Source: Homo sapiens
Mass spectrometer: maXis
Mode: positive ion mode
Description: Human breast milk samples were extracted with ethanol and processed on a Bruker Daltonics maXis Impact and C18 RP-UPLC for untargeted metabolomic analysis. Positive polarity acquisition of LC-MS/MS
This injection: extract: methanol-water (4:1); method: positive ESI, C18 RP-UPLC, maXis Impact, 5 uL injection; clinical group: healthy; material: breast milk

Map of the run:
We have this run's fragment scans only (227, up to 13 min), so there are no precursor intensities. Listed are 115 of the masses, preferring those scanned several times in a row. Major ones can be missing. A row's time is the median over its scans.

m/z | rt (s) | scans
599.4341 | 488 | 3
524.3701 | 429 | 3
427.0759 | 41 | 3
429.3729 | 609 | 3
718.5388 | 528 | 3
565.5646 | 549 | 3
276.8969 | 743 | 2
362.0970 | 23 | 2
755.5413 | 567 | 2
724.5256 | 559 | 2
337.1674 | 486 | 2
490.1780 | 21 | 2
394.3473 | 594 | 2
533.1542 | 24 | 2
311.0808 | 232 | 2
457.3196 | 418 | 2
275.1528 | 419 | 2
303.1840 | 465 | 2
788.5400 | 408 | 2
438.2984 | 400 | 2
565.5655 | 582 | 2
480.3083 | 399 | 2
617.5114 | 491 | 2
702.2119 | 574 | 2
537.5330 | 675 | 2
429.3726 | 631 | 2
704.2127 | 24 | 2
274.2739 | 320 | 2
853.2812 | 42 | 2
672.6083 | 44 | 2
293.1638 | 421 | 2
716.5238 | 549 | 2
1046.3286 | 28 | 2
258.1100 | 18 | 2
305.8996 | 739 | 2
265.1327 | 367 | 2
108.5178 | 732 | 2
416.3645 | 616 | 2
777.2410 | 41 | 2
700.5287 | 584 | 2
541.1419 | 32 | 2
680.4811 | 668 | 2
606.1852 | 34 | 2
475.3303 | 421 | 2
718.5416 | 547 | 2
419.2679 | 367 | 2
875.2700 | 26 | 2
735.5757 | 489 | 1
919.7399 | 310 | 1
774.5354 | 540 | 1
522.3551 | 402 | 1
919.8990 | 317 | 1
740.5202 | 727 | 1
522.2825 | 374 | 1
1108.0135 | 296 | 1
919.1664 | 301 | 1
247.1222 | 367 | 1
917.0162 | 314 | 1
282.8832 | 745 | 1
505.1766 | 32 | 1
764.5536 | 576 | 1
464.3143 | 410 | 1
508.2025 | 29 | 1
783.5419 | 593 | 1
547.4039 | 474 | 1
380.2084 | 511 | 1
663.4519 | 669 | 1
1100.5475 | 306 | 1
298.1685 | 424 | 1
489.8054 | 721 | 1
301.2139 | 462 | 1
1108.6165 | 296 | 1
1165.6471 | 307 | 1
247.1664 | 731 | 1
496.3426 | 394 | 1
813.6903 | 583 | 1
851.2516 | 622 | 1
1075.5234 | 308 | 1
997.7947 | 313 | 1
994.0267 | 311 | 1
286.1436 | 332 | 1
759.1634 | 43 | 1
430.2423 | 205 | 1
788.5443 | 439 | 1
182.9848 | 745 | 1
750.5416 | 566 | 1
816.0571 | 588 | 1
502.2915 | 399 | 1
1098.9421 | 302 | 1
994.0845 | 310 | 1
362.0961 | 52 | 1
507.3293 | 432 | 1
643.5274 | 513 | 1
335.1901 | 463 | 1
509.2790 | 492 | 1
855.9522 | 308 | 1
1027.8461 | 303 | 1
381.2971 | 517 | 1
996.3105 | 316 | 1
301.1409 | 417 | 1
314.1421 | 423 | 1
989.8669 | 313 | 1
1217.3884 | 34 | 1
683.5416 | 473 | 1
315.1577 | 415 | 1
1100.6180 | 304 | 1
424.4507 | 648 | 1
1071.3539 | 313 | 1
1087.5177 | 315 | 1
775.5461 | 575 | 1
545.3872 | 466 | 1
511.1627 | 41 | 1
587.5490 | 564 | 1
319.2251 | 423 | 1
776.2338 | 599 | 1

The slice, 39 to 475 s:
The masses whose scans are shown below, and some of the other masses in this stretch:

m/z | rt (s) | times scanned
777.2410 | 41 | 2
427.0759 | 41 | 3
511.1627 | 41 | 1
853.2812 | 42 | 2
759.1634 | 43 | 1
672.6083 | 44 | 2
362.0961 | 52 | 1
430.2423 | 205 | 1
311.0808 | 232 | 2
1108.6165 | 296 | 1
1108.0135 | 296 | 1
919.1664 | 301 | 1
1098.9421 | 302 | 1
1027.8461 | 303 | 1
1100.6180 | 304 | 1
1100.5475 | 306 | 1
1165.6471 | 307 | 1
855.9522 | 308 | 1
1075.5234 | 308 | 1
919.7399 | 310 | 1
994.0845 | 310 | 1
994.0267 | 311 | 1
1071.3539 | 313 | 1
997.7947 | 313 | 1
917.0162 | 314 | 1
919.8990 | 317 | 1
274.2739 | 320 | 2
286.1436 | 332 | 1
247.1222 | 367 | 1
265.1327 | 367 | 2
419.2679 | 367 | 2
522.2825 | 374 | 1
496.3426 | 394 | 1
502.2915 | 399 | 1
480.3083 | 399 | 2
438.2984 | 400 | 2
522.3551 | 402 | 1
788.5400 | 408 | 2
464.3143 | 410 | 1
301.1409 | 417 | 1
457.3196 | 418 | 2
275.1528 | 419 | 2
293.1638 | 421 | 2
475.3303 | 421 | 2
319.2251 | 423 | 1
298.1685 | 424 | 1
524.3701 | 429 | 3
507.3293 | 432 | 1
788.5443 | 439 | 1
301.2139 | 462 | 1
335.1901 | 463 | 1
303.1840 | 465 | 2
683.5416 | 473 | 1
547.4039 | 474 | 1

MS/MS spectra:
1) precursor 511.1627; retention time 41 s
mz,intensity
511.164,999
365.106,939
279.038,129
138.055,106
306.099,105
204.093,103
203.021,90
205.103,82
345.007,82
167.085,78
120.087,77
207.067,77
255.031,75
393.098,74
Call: C18H32NaO15+; most likely C18H32O15 as [M+Na]+. No structure assigned. This scan alone may not settle the call. Estimated probability 0.76.
Fragment ions:
- 511.164 C18H32NaO15+ (precursor)
- 393.098 C13H22NaO12+
- 365.106 C12H22NaO11+
- 204.093 C16H12+•
- 167.085 C13H11+

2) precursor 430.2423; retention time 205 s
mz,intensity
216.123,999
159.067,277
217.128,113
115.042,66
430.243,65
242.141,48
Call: Tentative composition C21H36NO8+. This scan alone may not settle the call. Estimated probability 0.80.
Fragment ions:
- 430.243 C21H36NO8+ (precursor)
- 216.123 C10H18NO4+

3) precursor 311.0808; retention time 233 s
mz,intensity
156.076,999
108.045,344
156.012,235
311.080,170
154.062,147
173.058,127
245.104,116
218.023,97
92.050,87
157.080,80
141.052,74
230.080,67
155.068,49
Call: [M+H]+ of C12H14N4O4S, probably Sulfadimethoxine, COc1cc(NS(=O)(=O)c2ccc(N)cc2)nc(OC)n1. Estimated probability 0.78. Class: Benzene and substituted derivatives.
Ranked candidates for C12H14N4O4S [M+H]+:
- Sulfadimethoxine, COc1cc(NS(=O)(=O)c2ccc(N)cc2)nc(OC)n1, p=0.78
- sulphamoprine, COc1cc(OC)nc(NS(=O)(=O)c2ccc(N)cc2)n1, p=0.09
- Sulfadoxine, COc1ncnc(NS(=O)(=O)c2ccc(N)cc2)c1OC, p=0.05
- other, p=0.08
Fragment ions:
- 311.080 C12H15N4O4S+ (precursor)
- 245.104 C12H13N4O2+ (H2O2S lost)
- 218.023 C6H8N3O4S+ (*S(=O)(=O)Nc1cc(OC)nc(OC)n1)
- 173.058 C9H7N3O+•
- 156.076 C6H10N3O2+ (*Nc1cc(OC)nc(OC)n1)
- 156.012 C6H6NO2S+ (*S(=O)(=O)c1ccc(N)cc1)
- 154.062 C6H8N3O2+ (*Nc1cc(OC)nc(OC)n1)
- 108.045 C6H6NO+
- 92.050 C6H6N+ (*c1ccc(N)cc1)

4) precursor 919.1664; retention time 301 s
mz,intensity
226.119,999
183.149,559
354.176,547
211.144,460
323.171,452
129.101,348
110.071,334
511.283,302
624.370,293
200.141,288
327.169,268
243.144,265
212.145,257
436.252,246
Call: Small ions: 110.071 C5H8N3+. Formula: undetermined. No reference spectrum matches.

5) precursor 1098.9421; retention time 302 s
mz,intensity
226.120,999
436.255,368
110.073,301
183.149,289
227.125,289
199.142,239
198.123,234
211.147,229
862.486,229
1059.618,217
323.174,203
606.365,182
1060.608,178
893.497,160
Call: Tentative composition C72H124NO6+. Some main peaks are unassigned, so the spectrum may be mixed.

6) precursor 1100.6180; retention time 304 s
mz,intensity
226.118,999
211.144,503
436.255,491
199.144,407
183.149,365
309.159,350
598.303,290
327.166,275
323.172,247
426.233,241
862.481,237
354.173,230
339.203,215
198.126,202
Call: Tentative composition C56H82N11O12+. This ion alone may not settle the call. Estimated probability 0.54.
Fragment ions:
- 354.173 C10H24N7O7+
- 309.159 C19H21N2O2+
- 226.118 C10H16N3O3+
- 211.144 C11H19N2O2+
- 199.144 C10H19N2O2+
- 183.149 C10H19N2O+

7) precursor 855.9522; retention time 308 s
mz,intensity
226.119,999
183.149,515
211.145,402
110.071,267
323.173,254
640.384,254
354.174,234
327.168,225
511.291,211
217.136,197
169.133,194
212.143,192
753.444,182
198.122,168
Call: Small ions: 110.071 C5H8N3+. Formula: undetermined. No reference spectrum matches.

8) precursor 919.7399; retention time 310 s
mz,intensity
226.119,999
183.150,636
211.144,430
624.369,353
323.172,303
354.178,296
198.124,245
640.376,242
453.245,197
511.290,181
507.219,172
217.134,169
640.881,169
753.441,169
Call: Formula: undetermined. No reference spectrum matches.

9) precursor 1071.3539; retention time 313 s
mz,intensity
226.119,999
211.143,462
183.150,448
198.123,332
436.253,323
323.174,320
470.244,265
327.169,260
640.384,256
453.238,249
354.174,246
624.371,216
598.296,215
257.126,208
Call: Formula: undetermined. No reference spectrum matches.

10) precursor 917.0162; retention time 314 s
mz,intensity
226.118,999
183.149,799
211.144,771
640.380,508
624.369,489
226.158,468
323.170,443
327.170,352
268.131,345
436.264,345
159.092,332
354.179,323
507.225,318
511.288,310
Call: Small ions: 159.092 C10H11N2+. Formula: undetermined. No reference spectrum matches.

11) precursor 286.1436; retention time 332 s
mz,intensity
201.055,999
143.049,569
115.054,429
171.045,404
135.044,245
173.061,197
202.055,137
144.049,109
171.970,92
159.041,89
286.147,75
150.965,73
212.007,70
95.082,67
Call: The ion is C17H20NO3+. Estimated probability 0.98. Class: Benzodioxoles. This scan alone may not settle the call.
Fragment ions:
- 286.147 C17H20NO3+ (precursor)
- 201.055 C12H9O3+ (C5H11N lost)
- 143.049 C10H7O+
- 135.044 C8H7O2+
- 115.054 C9H7+

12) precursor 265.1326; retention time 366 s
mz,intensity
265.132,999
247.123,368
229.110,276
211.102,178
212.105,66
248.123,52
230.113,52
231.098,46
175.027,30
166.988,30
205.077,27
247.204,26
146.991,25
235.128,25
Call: Tentative composition C17H17N2O+. This scan alone may not settle the call.

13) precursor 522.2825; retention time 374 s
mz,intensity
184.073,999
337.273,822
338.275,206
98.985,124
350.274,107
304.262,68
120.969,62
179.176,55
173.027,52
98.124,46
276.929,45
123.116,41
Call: Tentatively the lipid LPS 18:2 (C24H44NO9P, [M+H]+). Estimated probability 0.61.
Fragment ions:
- 337.273 C21H37O3+
- 304.262 C20H34NO+
- 184.073 C5H15NO4P+
- 120.969 C2H2O4P+
- 98.985 H4O4P+

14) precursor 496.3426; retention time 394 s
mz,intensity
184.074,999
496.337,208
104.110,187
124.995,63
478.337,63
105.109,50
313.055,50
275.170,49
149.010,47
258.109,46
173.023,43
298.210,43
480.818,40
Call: The ion is C24H51NO7P+. This scan alone may not settle the call. Estimated probability 0.95.
Fragment ions:
- 496.337 C24H51NO7P+ (precursor)
- 258.109 C8H21NO6P+
- 184.074 C5H15NO4P+

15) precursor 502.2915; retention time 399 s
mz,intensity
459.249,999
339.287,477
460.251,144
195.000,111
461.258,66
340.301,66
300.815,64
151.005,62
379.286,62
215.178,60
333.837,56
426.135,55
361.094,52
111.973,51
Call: C23H46NNaO7P+; most likely C23H46NO7P as [M+Na]+. No structure assigned. Estimated probability 0.90. Class: Glycerophospholipids.
Fragment ions:
- 459.249 C21H41NaO7P+ (C2H5N lost)
- 339.287 C19H40NaO3+

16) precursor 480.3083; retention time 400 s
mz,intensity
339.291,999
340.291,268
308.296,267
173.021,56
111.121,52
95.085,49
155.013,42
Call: Appears at about the same time as scan 15, and the two masses fit one molecule, C23H46NO7P, as [M+Na]+ there and [M+H]+ here. Level 3: LPE 18:1 | C23H46NO7P | [M+H]+.
Fragment ions:
- 308.296 C20H38NO+
- 173.021 C3H10O6P+
- 95.085 C7H11+

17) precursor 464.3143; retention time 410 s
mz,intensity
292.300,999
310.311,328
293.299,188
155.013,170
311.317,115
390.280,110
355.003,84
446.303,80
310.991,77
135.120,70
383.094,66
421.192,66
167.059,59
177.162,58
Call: Tentatively the lipid LPE O-18:2 (C23H46NO6P, [M+H]+). This scan alone may not settle the call. Estimated probability 0.55.
Fragment ions:
- 446.303 C23H45NO5P+ (H2O lost)
- 310.311 C20H40NO+
- 292.300 C20H38N+

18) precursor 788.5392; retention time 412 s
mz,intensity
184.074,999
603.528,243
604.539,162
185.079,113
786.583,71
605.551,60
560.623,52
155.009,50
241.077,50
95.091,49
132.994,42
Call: The ion is C42H79NO10P+. This scan alone may not settle the call.

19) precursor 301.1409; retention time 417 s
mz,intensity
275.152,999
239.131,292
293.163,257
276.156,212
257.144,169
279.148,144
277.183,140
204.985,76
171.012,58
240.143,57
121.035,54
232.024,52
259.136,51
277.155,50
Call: The ion is C16H22NaO4+. This ion alone may not settle the call. Some main peaks are unassigned, so the spectrum may be mixed.

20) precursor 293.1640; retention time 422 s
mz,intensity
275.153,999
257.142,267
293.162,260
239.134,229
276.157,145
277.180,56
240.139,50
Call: Precursor loses H2O to 275.153. Ranked ion formulas (unconfirmed): C19H21N2O+ 0.90. Top candidate: [M+H]+ of C19H20N2O. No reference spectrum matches.

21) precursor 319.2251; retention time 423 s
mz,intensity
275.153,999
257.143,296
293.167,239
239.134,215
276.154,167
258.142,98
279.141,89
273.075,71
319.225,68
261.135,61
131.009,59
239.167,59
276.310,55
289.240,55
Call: Tentative composition C18H32NaO3+. This ion alone may not settle the call. Some main peaks are unassigned, so the spectrum may be mixed.

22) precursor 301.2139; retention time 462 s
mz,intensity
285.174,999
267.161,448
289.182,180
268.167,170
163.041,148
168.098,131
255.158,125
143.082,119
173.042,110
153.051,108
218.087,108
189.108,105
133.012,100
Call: Tentative composition C18H30NaO2+. This scan alone may not settle the call. Some main peaks are unassigned, so the spectrum may be mixed.

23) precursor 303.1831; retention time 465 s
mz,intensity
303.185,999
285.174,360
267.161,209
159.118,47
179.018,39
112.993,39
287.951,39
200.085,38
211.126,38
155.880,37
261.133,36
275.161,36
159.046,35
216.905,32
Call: Precursor loses 2 H2O to 267.161. Small ions: 159.118 C12H15+. Formula: undetermined. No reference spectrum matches.

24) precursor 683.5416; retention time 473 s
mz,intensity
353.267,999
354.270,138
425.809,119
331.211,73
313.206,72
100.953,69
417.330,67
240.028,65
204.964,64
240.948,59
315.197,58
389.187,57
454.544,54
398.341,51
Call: The ion is C38H76NaO8+. This scan alone may not settle the call. Estimated probability 0.90.
Fragment ions:
- 331.211 C17H31O6+

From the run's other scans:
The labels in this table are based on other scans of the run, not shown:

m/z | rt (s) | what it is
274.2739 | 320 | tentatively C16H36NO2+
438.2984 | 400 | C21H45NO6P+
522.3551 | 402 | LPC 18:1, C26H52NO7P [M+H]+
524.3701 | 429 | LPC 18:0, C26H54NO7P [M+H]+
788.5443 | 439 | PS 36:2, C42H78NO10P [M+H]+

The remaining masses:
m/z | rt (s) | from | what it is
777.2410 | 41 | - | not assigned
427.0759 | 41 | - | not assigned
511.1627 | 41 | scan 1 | probably C18H32O15 [M+Na]+
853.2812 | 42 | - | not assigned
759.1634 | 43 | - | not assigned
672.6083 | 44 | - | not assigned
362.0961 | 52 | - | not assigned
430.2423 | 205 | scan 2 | tentatively C21H36NO8+
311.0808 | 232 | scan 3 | likely Sulfadimethoxine, C12H14N4O4S [M+H]+, often an added standard
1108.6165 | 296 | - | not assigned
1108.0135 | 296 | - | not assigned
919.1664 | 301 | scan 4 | not assigned
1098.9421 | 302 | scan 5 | tentatively C72H124NO6+ (the spectrum may be mixed)
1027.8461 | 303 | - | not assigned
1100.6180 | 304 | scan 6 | tentatively C56H82N11O12+
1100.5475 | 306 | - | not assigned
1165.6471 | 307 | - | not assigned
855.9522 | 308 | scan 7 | not assigned
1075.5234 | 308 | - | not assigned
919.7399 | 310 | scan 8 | not assigned
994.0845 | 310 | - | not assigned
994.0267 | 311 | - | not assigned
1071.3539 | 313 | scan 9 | not assigned
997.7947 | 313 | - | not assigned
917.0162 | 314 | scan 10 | not assigned
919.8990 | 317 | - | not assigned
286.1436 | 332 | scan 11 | probably C17H20NO3+
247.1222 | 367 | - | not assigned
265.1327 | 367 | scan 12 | tentatively C17H17N2O+
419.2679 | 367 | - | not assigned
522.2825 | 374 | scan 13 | tentatively LPS 18:2, C24H44NO9P [M+H]+
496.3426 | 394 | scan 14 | probably C24H51NO7P+
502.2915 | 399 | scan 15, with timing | probably [M+Na]+ of the molecule that gives 480.3083 (LPE 18:1)
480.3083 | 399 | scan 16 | LPE 18:1, C23H46NO7P [M+H]+
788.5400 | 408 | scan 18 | probably C42H79NO10P+
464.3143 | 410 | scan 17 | tentatively LPE O-18:2, C23H46NO6P [M+H]+
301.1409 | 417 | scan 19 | probably C16H22NaO4+ (the spectrum may be mixed)
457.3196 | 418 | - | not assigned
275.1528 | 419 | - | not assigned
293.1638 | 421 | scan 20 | not assigned
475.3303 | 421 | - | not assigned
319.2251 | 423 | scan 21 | tentatively C18H32NaO3+ (the spectrum may be mixed)
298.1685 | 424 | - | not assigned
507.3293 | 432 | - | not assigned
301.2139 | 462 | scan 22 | tentatively C18H30NaO2+ (the spectrum may be mixed)
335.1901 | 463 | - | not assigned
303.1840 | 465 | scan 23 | not assigned
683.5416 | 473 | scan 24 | probably C38H76NaO8+
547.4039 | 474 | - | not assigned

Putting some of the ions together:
- At 399 s, 2 masses probably come from one molecule, LPE 18:1 (C23H46NO7P): 480.3083 [M+H]+ and 502.2915 [M+Na]+.